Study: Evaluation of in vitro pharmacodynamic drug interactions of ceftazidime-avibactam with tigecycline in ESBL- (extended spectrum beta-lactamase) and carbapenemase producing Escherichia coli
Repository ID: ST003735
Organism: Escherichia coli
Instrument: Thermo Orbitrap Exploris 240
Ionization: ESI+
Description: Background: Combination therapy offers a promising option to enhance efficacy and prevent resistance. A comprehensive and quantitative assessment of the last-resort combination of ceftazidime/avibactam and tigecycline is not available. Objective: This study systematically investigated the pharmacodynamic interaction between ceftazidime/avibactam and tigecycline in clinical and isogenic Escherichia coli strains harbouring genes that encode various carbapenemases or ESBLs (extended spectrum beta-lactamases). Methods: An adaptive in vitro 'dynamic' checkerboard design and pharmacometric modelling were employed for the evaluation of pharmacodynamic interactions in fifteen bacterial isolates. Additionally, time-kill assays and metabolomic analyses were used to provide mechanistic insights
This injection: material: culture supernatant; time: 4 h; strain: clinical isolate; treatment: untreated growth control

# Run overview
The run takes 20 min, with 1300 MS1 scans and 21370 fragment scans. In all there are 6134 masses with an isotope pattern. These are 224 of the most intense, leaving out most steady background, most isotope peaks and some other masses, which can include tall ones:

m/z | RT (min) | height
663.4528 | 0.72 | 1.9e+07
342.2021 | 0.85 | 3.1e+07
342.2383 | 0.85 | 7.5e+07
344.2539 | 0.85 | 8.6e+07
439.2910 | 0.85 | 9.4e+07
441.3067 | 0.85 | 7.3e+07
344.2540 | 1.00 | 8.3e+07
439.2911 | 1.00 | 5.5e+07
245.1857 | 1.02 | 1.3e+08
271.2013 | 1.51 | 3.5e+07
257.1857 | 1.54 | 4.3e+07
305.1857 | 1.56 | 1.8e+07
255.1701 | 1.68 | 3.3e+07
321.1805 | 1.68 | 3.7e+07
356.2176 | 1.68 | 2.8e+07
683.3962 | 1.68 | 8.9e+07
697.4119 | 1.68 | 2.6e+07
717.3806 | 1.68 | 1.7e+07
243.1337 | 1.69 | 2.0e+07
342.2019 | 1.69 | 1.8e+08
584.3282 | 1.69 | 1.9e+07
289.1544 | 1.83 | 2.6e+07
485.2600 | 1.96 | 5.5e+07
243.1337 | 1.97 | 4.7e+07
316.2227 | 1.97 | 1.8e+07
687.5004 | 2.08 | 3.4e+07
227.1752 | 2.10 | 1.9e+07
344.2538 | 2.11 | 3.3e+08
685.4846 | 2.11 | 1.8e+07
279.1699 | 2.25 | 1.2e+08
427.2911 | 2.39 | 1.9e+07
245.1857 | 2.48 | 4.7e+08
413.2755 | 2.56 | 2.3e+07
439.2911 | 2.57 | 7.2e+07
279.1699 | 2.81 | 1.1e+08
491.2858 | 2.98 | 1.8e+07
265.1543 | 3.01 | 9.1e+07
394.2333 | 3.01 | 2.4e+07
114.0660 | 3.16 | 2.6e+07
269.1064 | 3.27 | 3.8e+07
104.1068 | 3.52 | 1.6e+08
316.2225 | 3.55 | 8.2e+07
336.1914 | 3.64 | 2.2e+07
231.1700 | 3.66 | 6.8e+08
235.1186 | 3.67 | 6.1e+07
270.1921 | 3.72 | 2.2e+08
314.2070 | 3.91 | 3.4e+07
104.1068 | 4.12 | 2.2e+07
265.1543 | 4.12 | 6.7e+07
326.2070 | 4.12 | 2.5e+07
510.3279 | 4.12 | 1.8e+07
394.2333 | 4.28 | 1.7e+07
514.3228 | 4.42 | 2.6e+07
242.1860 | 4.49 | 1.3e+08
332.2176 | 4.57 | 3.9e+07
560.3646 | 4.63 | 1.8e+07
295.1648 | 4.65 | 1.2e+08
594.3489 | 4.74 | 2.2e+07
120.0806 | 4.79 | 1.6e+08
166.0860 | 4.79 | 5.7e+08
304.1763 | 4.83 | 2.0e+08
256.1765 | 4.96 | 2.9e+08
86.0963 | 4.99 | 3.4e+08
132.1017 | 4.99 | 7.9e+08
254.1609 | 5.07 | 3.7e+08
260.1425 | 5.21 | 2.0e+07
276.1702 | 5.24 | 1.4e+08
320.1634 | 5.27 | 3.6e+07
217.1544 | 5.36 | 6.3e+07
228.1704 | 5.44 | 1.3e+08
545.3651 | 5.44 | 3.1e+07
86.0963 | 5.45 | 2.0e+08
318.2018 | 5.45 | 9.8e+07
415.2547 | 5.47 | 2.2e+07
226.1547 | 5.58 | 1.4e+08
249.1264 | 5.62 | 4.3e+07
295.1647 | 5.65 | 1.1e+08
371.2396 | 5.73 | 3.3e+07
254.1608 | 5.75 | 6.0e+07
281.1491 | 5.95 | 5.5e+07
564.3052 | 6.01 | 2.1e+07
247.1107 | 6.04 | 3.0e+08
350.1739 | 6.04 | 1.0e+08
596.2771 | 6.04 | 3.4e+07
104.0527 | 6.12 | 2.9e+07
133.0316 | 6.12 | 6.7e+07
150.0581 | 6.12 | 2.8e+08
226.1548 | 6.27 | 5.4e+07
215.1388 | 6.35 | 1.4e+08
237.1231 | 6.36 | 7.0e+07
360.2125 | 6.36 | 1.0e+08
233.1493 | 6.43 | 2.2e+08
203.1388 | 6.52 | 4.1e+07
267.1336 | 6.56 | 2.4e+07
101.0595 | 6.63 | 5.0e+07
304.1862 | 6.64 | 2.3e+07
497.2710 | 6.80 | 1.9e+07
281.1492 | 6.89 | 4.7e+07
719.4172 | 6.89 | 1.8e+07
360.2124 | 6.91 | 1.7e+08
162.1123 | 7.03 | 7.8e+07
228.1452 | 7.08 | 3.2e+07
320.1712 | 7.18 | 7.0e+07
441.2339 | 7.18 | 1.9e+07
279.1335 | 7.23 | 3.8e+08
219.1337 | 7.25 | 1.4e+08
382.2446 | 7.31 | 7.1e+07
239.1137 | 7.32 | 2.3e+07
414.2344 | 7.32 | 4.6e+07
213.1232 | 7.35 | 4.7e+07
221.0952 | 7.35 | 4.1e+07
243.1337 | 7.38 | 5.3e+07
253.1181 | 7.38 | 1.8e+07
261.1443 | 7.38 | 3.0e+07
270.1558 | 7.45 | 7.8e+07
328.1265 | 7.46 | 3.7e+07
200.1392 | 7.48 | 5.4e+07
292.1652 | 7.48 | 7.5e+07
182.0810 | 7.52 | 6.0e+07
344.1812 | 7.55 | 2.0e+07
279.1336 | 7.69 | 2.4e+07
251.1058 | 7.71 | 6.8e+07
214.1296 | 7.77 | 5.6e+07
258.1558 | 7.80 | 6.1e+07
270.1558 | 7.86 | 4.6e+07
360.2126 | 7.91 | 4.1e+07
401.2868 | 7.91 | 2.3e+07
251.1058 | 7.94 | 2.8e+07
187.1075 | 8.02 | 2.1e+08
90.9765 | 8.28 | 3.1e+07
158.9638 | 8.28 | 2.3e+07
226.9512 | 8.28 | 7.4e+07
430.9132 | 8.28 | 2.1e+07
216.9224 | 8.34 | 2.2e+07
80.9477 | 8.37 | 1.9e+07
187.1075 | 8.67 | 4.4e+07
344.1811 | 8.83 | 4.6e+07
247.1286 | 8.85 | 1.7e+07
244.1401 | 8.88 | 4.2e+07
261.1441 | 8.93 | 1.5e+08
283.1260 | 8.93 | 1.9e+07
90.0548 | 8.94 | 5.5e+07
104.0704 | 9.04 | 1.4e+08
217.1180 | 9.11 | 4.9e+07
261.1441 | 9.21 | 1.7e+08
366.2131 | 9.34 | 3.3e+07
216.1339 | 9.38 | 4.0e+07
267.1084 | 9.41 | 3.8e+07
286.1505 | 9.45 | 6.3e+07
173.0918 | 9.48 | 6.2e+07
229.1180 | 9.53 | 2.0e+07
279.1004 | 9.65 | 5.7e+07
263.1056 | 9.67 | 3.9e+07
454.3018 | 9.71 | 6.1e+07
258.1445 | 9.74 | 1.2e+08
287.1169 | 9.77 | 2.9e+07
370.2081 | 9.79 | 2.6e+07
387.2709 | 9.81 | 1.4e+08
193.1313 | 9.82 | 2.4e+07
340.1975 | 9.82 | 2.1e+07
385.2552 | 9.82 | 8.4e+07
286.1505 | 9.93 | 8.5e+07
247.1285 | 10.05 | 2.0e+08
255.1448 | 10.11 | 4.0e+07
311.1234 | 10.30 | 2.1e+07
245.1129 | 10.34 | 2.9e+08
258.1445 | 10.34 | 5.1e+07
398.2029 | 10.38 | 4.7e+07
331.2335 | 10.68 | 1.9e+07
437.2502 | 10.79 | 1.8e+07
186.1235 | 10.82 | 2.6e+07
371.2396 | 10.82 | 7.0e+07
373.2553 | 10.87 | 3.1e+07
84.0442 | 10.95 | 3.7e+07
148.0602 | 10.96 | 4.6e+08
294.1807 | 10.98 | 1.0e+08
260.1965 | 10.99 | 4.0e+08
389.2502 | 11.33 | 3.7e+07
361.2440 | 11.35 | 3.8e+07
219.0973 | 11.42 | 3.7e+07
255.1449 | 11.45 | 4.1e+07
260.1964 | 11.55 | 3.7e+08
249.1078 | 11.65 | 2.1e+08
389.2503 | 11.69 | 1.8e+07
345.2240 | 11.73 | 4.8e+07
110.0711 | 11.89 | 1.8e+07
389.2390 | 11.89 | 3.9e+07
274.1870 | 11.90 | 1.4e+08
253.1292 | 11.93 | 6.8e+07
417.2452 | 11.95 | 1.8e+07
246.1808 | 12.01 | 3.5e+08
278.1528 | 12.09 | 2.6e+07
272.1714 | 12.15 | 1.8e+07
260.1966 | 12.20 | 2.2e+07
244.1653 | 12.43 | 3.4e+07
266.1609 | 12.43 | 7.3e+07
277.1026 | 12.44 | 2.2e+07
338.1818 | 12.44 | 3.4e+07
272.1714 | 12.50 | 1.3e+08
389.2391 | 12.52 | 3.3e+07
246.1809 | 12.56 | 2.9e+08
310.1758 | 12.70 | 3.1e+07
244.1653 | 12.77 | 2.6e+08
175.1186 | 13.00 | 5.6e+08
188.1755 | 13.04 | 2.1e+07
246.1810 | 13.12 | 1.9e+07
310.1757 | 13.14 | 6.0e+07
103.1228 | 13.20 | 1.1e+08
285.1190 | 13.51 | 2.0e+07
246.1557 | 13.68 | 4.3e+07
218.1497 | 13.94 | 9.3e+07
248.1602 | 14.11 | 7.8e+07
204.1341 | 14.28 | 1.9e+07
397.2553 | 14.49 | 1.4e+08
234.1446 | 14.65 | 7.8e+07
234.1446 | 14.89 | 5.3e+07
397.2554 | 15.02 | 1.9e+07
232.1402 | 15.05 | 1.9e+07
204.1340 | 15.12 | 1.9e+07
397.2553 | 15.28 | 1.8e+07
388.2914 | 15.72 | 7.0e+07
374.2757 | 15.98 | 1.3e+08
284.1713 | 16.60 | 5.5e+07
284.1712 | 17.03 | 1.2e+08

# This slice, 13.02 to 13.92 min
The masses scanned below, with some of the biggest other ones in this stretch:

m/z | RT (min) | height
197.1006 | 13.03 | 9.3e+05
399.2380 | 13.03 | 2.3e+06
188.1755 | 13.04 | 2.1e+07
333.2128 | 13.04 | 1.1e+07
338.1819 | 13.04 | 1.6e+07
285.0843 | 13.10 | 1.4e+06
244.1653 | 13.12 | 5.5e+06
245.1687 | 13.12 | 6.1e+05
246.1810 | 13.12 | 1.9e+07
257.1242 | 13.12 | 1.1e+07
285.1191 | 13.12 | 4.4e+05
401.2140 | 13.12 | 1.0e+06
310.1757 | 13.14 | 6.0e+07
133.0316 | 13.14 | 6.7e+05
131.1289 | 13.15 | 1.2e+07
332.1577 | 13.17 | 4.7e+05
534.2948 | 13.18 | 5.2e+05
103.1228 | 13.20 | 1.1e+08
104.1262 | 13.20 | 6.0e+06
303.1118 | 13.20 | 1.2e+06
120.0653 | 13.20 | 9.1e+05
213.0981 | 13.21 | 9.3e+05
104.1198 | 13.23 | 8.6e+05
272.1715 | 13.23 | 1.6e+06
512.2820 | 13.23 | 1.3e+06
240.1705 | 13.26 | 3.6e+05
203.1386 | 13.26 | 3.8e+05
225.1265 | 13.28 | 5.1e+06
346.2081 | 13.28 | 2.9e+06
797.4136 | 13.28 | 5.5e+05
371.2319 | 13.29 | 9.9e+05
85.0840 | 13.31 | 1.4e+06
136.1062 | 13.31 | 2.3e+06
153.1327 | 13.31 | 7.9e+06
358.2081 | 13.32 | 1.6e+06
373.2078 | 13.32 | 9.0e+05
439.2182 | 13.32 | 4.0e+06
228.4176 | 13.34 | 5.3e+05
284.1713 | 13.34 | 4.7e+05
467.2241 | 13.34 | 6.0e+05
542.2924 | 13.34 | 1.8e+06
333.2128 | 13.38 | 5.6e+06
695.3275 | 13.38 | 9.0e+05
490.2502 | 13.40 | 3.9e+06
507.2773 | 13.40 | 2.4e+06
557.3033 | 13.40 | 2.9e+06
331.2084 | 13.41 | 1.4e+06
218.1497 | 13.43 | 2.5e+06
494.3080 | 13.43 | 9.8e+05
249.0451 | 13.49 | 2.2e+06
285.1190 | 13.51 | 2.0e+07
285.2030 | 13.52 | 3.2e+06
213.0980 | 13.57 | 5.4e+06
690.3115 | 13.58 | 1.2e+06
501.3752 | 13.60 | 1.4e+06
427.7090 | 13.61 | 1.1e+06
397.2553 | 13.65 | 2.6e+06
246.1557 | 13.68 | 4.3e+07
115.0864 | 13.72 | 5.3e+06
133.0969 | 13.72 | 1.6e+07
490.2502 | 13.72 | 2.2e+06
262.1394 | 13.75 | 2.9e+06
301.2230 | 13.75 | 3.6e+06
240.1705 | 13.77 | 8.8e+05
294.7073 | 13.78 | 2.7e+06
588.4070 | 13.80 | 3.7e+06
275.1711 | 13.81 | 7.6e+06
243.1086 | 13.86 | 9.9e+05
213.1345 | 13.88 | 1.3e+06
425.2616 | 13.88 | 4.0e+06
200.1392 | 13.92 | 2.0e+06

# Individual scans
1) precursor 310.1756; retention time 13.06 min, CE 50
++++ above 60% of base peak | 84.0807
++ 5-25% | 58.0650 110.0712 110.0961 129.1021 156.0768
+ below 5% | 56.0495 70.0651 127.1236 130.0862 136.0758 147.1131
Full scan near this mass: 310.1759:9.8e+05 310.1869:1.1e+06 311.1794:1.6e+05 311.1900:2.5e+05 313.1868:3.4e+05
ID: Likely formula C15H23N3O4 ([M+H]+, ion C15H24N3O4+). Likely class: Carboxylic acids and derivatives. A better scan would help confirm this. The spectrum may be mixed.
Peaks: m/z 58.0650 C3H8N+ | m/z 84.0807 C5H10N+ | m/z 110.0712 C5H8N3+ | m/z 110.0961 C7H12N+ | m/z 129.1021 C6H13N2O+ | m/z 156.0768 C6H10N3O2+
Possible structures for C15H23N3O4 [M+H]+ (probability): H-Lys-Tyr-OH, NCCCCC(N)C(=O)NC(Cc1ccc(O)cc1)C(=O)O 44% | tyrosyllysine, NCCCCC(NC(=O)C(N)Cc1ccc(O)cc1)C(=O)O 6% | something else 50%

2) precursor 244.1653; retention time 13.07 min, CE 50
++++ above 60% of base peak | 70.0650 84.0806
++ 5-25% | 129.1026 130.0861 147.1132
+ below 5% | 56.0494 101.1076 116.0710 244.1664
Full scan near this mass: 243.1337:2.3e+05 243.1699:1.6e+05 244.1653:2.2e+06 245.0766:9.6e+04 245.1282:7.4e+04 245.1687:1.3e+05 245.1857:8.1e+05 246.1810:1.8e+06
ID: [M+H]+ of C11H21N3O3; a weak lead is Lysylproline, NCCCCC(N)C(=O)N1CCCC1C(=O)O or something close to it. Likely class: Carboxylic acids and derivatives.
Peaks: m/z 70.0650 C4H8N+ | m/z 84.0806 C5H10N+ | m/z 101.1076 C5H13N2+ | m/z 116.0710 C5H10NO2+ | m/z 129.1026 C6H13N2O+ | m/z 130.0861 C6H12NO2+ | m/z 147.1132 C6H15N2O2+ (loss of C5H7NO) | m/z 244.1664 C11H22N3O3+ precursor
Possible structures for C11H21N3O3 [M+H]+ (probability): Lysylproline, NCCCCC(N)C(=O)N1CCCC1C(=O)O 17% | prolyllysine, NCCCCC(NC(=O)C1CCCN1)C(=O)O 14% | something else 69%

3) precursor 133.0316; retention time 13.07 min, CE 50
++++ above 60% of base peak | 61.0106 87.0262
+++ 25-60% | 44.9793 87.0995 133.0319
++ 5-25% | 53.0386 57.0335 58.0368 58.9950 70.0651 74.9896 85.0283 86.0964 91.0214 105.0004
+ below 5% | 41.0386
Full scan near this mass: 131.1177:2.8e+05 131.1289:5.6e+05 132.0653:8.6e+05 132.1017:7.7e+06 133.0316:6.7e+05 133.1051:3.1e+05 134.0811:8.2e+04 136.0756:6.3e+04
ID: Precursor loses CH2O2 to 87.0262. Small ions: 85.0283 C4H5O2+, 57.0335 C3H5O+, 53.0386 C4H5+.

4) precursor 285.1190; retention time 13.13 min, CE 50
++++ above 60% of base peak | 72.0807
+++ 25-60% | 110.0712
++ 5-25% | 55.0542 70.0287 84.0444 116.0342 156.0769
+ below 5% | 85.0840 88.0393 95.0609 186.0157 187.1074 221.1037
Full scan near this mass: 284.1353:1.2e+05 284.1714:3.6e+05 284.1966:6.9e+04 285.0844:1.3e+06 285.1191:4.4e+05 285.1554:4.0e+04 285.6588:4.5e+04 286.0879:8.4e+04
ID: Ion formula probably C11H17N4O5+. The spectrum may be mixed.
Peaks: m/z 55.0542 C4H7+ | m/z 70.0287 C3H4NO+ | m/z 72.0807 C4H10N+ | m/z 84.0444 C4H6NO+ | m/z 88.0393 C3H6NO2+ | m/z 110.0712 C5H8N3+ | m/z 116.0342 C4H6NO3+ | m/z 156.0769 C6H10N3O2+ | m/z 187.1074 C8H15N2O3+ (loss of C3H2N2O2) | m/z 221.1037 C10H13N4O2+ (loss of CH2O2 + H2O)

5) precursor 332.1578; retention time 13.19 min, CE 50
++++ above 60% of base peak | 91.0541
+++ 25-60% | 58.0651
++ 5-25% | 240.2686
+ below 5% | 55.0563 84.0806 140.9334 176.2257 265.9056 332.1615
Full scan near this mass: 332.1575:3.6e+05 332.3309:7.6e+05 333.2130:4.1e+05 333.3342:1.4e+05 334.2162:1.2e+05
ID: Elutes with scan 1, and the two masses fit one molecule, C15H23N3O4, as [M+H]+ there and [M+Na]+ here. [M+Na]+ of C15H23N3O4; a weak lead is H-Lys-Tyr-OH, NCCCCC(N)C(=O)NC(Cc1ccc(O)cc1)C(=O)O or something close to it. Likely class: Carboxylic acids and derivatives. This ion alone may not settle the call. The spectrum may be mixed.
Peaks: m/z 58.0651 C3H8N+ | m/z 84.0806 C5H10N+ | m/z 91.0541 C7H7+ | m/z 332.1615 C15H23N3NaO4+ precursor

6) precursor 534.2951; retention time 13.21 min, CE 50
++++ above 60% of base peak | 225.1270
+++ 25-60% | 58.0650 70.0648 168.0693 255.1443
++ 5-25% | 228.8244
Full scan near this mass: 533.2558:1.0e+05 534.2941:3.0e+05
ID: Formula candidates: C24H50KNO7P+ 0.51. Top candidate: [M+K]+ of C24H50NO7P. Assuming C24H50KNO7P+: peaks explained: 225.1270 C16H17O+, 70.0648 C4H8N+, 58.0650 C3H8N+.

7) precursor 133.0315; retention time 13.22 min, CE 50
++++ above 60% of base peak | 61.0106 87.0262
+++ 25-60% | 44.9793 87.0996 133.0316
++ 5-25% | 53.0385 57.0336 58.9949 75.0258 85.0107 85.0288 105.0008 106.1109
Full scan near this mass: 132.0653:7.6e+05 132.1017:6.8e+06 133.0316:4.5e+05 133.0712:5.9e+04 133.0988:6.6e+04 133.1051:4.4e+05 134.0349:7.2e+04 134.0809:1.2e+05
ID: Likely formula C5H8O2S ([M+H]+, ion C5H9O2S+). The spectrum may be mixed.
Peaks: m/z 44.9793 CHS+ (loss of C4H8O2) | m/z 53.0385 C4H5+ (loss of CH4O2S) | m/z 57.0336 C3H5O+ (loss of C2H4OS) | m/z 58.9949 C2H3S+ (loss of C3H6O2) | m/z 61.0106 C2H5S+ (loss of C3H4O2) | m/z 75.0258 C3H7S+ (loss of C2H2O2) | m/z 85.0107 C4H5S+ (loss of CH4O2) | m/z 85.0288 C4H5O2+ (loss of CH4S) | m/z 87.0262 C4H7S+ (loss of CH2O2) | m/z 105.0008 C3H5O2S+ (loss of C2H4) | m/z 133.0316 C5H9O2S+ precursor
Possible structures for C5H8O2S [M+H]+ (probability): 3-methylsulfanyloxolan-2-one, CSC1CCOC1=O 19% | something else 81%

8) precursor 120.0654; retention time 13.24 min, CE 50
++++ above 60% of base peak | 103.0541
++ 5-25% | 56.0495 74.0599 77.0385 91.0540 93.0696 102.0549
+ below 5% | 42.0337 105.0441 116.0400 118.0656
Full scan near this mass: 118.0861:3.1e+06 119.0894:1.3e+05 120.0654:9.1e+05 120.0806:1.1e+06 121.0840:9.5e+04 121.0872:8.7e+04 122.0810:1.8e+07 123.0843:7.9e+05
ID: Composition C4H10NO3+; not identified further. The spectrum may be mixed.

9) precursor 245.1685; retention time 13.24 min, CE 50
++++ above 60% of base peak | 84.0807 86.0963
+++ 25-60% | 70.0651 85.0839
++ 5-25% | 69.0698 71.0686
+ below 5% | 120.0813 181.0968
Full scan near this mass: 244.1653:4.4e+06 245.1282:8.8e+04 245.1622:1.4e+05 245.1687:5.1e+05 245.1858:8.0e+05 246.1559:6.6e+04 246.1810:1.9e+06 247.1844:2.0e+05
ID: Likely formula C11H21N3O3 ([M+H]+, ion C11H22N3O3+). Likely class: Carboxylic acids and derivatives. What was isolated is the M+1 isotope of that ion. The spectrum may be mixed.

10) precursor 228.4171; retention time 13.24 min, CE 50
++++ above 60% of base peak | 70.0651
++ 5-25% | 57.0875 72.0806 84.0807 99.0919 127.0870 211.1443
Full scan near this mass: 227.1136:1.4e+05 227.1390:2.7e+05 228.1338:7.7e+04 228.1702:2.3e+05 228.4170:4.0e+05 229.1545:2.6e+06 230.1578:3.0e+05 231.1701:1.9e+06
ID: Unassigned.

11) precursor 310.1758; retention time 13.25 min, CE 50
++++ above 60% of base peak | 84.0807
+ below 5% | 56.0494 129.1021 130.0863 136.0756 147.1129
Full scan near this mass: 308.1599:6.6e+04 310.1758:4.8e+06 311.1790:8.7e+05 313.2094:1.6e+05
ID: Appears at about the same time as scan 5, and the two masses fit one molecule, C15H23N3O4, as [M+Na]+ there and [M+H]+ here. [M+H]+ of C15H23N3O4; a weak lead is H-Lys-Tyr-OH, NCCCCC(N)C(=O)NC(Cc1ccc(O)cc1)C(=O)O or something close to it. Likely class: Carboxylic acids and derivatives.
Peaks: m/z 84.0807 C5H10N+ | m/z 129.1021 C6H13N2O+
Possible structures for C15H23N3O4 [M+H]+ (probability): H-Lys-Tyr-OH, NCCCCC(N)C(=O)NC(Cc1ccc(O)cc1)C(=O)O 47% | tyrosyllysine, NCCCCC(NC(=O)C(N)Cc1ccc(O)cc1)C(=O)O 7% | something else 46%

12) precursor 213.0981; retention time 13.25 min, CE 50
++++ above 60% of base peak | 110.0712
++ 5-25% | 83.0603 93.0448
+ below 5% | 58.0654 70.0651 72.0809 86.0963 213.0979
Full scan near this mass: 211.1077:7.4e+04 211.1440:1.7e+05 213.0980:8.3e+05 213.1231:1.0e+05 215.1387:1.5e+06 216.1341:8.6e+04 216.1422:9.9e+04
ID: Likely Histidylglycine, NC(Cc1c[nH]cn1)C(=O)NCC(=O)O or a close isomer (C8H12N4O3, [M+H]+). Likely class: Carboxylic acids and derivatives.
Peaks: m/z 83.0603 C4H7N2+ | m/z 93.0448 C5H5N2+ | m/z 110.0712 C5H8N3+ | m/z 213.0979 C8H13N4O3+ precursor

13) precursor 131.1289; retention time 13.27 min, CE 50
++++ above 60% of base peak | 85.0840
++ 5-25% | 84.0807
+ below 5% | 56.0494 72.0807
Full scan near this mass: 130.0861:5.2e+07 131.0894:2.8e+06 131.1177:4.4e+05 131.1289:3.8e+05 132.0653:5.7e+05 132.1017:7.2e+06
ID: Likely Agmatine, N=C(N)NCCCCN (C5H14N4, [M+H]+). Much of the strong signal is not assigned to this ion. The spectrum may be mixed.

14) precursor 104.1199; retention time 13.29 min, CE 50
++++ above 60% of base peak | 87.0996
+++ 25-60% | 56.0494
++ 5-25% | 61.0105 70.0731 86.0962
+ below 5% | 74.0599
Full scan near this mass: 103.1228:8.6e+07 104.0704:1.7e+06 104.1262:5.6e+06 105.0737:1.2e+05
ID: No confident match or formula. The spectrum may be mixed.

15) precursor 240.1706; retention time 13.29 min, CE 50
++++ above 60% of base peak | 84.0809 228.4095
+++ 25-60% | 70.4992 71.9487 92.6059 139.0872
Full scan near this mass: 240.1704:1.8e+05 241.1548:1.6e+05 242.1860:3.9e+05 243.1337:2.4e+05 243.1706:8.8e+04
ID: Ion formula probably C12H22N3O2+. Much of the strong signal is not assigned to this ion.

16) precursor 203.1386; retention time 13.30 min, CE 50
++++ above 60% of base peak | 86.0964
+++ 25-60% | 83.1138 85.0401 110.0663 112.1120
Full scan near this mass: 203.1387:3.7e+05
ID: Likely formula C9H18N2O3 ([M+H]+, ion C9H19N2O3+). Likely class: Carboxylic acids and derivatives.
Peaks: m/z 85.0401 C3H5N2O+ | m/z 86.0964 C5H12N+ | m/z 112.1120 C7H14N+ (loss of C2H5NO3)
Possible structures for C9H18N2O3 [M+H]+ (probability): Leu-ala, CC(C)CC(N)C(=O)NC(C)C(=O)O 15% | something else 85%

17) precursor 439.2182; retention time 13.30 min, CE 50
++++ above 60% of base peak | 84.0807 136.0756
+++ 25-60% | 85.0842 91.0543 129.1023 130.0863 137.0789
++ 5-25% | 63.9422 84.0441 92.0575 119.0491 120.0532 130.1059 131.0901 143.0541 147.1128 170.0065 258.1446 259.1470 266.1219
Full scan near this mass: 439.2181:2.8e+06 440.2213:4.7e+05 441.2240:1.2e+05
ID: Likely formula C20H30N4O7 ([M+H]+, ion C20H31N4O7+). Likely class: Polypeptides.
Peaks: m/z 84.0441 C4H6NO+ | m/z 84.0807 C5H10N+ | m/z 91.0543 C7H7+ | m/z 119.0491 C8H7O+ | m/z 129.1023 C6H13N2O+ | m/z 130.0863 C6H12NO2+ | m/z 136.0756 C8H10NO+ | m/z 147.1128 C6H15N2O2+ | m/z 258.1446 C11H20N3O4+

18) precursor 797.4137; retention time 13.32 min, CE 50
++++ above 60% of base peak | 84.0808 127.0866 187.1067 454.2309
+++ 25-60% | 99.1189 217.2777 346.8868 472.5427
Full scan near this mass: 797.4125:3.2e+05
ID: Ion formula probably C32H58N10NaO12+. This ion alone may not settle the call.
Peaks: m/z 84.0808 C5H10N+ | m/z 127.0866 C6H11N2O+ | m/z 187.1067 C8H15N2O3+ | m/z 454.2309 C23H33N3NaO5+

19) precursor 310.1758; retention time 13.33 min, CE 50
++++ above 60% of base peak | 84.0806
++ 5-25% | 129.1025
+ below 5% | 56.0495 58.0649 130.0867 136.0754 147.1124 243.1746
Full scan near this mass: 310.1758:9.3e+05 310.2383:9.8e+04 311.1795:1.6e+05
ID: Appears at about the same time as scan 5, and the two masses fit one molecule, C15H23N3O4, as [M+Na]+ there and [M+H]+ here. [M+H]+ of C15H23N3O4; a weak lead is H-Lys-Tyr-OH, NCCCCC(N)C(=O)NC(Cc1ccc(O)cc1)C(=O)O or something close to it. Likely class: Carboxylic acids and derivatives.
Peaks: m/z 84.0806 C5H10N+ | m/z 129.1025 C6H13N2O+
Possible structures for C15H23N3O4 [M+H]+ (probability): H-Lys-Tyr-OH, NCCCCC(N)C(=O)NC(Cc1ccc(O)cc1)C(=O)O 39% | tyrosyllysine, NCCCCC(NC(=O)C(N)Cc1ccc(O)cc1)C(=O)O 7% | something else 54%

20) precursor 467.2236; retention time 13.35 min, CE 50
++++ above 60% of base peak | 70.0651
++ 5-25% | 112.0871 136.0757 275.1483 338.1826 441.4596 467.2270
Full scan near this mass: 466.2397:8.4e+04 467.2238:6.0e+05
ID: [M+H]+ of C20H30N6O7; a weak lead is Arg-Tyr-Glu, NC(N)=NCCCC(N)C(=O)NC(Cc1ccc(O)cc1)C(=O)NC(CCC(=O)O)C(=O)O or something close to it. Likely class: Polypeptides.
Peaks: m/z 70.0651 C4H8N+ | m/z 112.0871 C5H10N3+ | m/z 136.0757 C8H10NO+ | m/z 275.1483 C13H23O6+ | m/z 338.1826 C15H24N5O4+ | m/z 467.2270 C20H31N6O7+ precursor
Possible structures for C20H30N6O7 [M+H]+ (probability): Arg-Tyr-Glu, NC(N)=NCCCC(N)C(=O)NC(Cc1ccc(O)cc1)C(=O)NC(CCC(=O)O)C(=O)O 30% | something else 70%

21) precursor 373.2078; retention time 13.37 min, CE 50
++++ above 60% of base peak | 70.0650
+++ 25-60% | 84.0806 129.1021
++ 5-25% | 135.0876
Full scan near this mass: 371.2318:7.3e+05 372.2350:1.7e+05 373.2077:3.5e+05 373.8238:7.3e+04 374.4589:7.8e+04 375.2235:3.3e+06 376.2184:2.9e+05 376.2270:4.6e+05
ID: Likely formula C16H28N4O6 ([M+H]+, ion C16H29N4O6+).
Peaks: m/z 70.0650 C4H8N+ | m/z 84.0806 C5H10N+ | m/z 129.1021 C6H13N2O+
Possible structures for C16H28N4O6 [M+H]+ (probability): prolylglutamyllysine, NCCCCC(NC(=O)C(CCC(=O)O)NC(=O)C1CCCN1)C(=O)O 28% | Lys-Pro-Glu, NCCCCC(N)C(=O)N1CCCC1C(=O)NC(CCC(=O)O)C(=O)O 8% | COC(=O)C(CC(=O)O)NC(=O)C(CCCCN)NC(=O)C1CCCN1 (in silico) 3% | something else 61%

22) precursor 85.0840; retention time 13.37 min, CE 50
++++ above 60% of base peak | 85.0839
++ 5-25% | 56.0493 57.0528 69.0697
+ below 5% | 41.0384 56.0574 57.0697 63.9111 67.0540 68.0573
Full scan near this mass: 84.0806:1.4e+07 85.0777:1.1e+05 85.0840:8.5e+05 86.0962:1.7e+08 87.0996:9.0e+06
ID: Composition C5H10N+; not identified further. What was isolated is the M+1 isotope of that ion.

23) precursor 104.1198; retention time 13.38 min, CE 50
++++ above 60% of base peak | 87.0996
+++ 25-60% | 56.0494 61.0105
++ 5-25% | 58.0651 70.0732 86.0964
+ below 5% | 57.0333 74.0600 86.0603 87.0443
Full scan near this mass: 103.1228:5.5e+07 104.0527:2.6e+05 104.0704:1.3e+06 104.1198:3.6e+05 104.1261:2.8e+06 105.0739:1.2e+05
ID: Small ions: 58.0651 C3H8N+. The spectrum may be mixed.

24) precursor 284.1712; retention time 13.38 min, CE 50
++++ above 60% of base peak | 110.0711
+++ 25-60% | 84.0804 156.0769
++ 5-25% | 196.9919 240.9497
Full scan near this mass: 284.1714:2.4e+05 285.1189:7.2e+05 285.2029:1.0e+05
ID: Likely lysylhistidine, NCCCCC(N)C(=O)NC(Cc1cnc[nH]1)C(=O)O or a close isomer (C12H21N5O3, [M+H]+). Likely class: Carboxylic acids and derivatives.
Peaks: m/z 84.0804 C5H10N+ | m/z 110.0711 C5H8N3+ | m/z 156.0769 C6H10N3O2+

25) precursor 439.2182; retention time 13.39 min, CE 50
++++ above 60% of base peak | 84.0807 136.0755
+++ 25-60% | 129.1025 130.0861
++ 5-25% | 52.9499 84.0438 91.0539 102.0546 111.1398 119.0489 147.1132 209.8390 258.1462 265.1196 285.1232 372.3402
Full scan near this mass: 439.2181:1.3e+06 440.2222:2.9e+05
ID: Likely Tyr-Glu-Lys, NCCCCC(NC(=O)C(CCC(=O)O)NC(=O)C(N)Cc1ccc(O)cc1)C(=O)O or a close isomer (C20H30N4O7, [M+H]+). Likely class: Polypeptides.
Peaks: m/z 84.0438 C4H6NO+ | m/z 84.0807 C5H10N+ | m/z 91.0539 C7H7+ | m/z 102.0546 C4H8NO2+ | m/z 119.0489 C8H7O+ | m/z 129.1025 C6H13N2O+ | m/z 130.0861 C6H12NO2+ | m/z 136.0755 C8H10NO+ | m/z 147.1132 C6H15N2O2+

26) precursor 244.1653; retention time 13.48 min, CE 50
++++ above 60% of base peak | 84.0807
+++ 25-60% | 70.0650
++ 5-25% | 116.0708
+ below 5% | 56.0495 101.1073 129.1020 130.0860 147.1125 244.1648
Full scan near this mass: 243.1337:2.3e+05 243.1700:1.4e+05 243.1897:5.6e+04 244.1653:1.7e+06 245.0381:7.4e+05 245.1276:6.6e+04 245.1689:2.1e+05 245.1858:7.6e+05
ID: [M+H]+ of C11H21N3O3; a weak lead is Lysylproline, NCCCCC(N)C(=O)N1CCCC1C(=O)O or something close to it. Likely class: Carboxylic acids and derivatives.
Peaks: m/z 70.0650 C4H8N+ | m/z 84.0807 C5H10N+ | m/z 116.0708 C5H10NO2+ | m/z 129.1020 C6H13N2O+ | m/z 130.0860 C6H12NO2+ | m/z 147.1125 C6H15N2O2+ (loss of C5H7NO) | m/z 244.1648 C11H22N3O3+ precursor
Possible structures for C11H21N3O3 [M+H]+ (probability): Lysylproline, NCCCCC(N)C(=O)N1CCCC1C(=O)O 17% | prolyllysine, NCCCCC(NC(=O)C1CCCN1)C(=O)O 14% | something else 69%

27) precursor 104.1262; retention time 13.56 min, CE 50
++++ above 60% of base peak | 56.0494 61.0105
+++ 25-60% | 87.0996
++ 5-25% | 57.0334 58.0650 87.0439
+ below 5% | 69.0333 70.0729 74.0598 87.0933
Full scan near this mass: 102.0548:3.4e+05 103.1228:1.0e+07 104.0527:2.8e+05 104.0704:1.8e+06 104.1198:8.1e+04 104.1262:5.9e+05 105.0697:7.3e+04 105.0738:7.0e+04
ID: Composition C5H15N2+; not identified further. What was isolated is the M+1 isotope of that ion. The spectrum may be mixed.

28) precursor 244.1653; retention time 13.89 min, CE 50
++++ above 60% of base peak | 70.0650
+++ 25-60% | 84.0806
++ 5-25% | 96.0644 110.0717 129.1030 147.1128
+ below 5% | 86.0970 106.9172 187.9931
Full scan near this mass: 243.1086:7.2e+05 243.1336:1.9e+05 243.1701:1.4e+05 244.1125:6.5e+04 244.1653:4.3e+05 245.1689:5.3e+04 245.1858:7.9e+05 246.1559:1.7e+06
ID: Composition C11H22N3O3+; not identified further. Likely class: Carboxylic acids and derivatives. Possibly formed in the source.
Peaks: m/z 70.0650 C4H8N+ | m/z 84.0806 C5H10N+ | m/z 86.0970 C5H12N+ | m/z 110.0717 C5H8N3+ | m/z 129.1030 C6H13N2O+ | m/z 147.1128 C6H15N2O2+ (loss of C5H7NO)

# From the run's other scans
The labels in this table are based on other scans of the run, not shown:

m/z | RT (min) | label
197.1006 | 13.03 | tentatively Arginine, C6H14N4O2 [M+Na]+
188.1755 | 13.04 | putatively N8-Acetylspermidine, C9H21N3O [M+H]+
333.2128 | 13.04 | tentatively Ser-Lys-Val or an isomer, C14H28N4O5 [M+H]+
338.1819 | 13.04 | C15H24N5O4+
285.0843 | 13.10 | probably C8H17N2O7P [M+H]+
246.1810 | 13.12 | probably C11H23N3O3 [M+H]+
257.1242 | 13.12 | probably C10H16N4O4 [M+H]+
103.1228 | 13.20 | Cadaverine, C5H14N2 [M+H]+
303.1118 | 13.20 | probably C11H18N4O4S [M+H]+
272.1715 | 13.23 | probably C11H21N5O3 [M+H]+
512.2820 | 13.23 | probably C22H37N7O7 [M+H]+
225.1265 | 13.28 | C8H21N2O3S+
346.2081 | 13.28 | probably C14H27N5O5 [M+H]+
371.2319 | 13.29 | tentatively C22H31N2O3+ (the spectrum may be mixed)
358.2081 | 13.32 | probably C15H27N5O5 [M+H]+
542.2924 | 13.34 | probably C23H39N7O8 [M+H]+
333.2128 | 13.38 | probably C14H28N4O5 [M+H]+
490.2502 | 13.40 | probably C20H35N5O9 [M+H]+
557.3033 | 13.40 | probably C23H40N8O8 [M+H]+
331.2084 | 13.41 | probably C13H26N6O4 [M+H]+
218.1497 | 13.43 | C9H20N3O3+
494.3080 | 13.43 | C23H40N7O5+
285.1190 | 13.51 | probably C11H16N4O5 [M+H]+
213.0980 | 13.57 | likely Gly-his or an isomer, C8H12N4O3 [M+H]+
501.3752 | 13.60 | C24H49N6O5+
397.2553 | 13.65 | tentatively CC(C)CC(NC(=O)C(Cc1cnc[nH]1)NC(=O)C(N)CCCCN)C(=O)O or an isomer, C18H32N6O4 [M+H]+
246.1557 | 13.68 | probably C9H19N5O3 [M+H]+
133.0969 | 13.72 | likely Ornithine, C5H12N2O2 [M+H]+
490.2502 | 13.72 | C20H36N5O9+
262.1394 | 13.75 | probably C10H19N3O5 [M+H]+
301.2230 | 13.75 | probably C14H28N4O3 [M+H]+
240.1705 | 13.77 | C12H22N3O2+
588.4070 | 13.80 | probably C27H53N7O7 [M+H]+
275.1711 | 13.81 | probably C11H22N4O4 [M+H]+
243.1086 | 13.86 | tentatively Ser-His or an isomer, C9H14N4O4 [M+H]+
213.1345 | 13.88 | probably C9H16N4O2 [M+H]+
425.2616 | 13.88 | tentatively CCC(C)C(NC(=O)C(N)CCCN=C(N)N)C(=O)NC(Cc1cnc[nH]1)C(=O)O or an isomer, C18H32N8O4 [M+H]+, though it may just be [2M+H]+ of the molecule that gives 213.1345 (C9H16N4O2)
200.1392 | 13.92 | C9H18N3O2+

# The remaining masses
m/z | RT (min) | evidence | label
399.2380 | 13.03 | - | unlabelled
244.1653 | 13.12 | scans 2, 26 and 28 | tentatively Lysylproline or an isomer, C11H21N3O3 [M+H]+
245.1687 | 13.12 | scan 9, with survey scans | probably an isotope peak of 244.1653
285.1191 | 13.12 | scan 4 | tentatively C11H17N4O5+ (the spectrum may be mixed)
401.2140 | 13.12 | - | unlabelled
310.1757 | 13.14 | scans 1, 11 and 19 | tentatively H-Lys-Tyr-OH or an isomer, C15H23N3O4 [M+H]+
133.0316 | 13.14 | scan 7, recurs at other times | probably C5H8O2S [M+H]+ (the spectrum may be mixed) (perhaps background, or a peak's tail)
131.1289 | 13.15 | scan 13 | likely Agmatine, C5H14N4 [M+H]+ (the spectrum may be mixed)
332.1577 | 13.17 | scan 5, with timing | probably [M+Na]+ of the molecule that gives 310.1757 (tentatively H-Lys-Tyr-OH or an isomer)
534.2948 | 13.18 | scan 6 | unlabelled
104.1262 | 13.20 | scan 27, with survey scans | probably an isotope peak of 103.1228
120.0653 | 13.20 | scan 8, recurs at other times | probably C4H10NO3+ (the spectrum may be mixed) (perhaps background, or a peak's tail)
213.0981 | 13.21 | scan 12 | likely Histidylglycine or an isomer, C8H12N4O3 [M+H]+
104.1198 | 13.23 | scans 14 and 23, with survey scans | probably an isotope peak of 103.1228
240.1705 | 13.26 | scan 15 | tentatively C12H22N3O2+ (the spectrum may be mixed)
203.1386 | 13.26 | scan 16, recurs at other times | probably C9H18N2O3 [M+H]+ (perhaps background, or a peak's tail)
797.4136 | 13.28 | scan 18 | tentatively C32H58N10NaO12+
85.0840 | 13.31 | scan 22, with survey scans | probably an isotope peak of 84.0806
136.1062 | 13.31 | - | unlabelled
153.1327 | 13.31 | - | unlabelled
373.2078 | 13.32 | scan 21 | probably C16H28N4O6 [M+H]+
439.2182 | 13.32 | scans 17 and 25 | likely Tyr-Glu-Lys or an isomer, C20H30N4O7 [M+H]+
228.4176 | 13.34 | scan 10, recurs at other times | unlabelled (perhaps background, or a peak's tail)
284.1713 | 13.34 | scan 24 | likely lysylhistidine or an isomer, C12H21N5O3 [M+H]+
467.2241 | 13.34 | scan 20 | tentatively Arg-Tyr-Glu or an isomer, C20H30N6O7 [M+H]+
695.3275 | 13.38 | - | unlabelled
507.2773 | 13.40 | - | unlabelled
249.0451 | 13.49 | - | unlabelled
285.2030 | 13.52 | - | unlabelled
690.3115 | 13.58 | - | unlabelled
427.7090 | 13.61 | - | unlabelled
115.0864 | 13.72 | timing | probably [M+H-H2O]+ of the molecule that gives 133.0969 (likely Ornithine)
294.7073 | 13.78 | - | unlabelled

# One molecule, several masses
- At 13.14 min, 2 masses probably come from one molecule, tentatively H-Lys-Tyr-OH or an isomer (C15H23N3O4): 310.1757 [M+H]+ and 332.1577 [M+Na]+.
- At 13.72 min, 2 masses probably come from one molecule, likely Ornithine (C5H12N2O2): 133.0969 [M+H]+ and 115.0864 [M+H-H2O]+.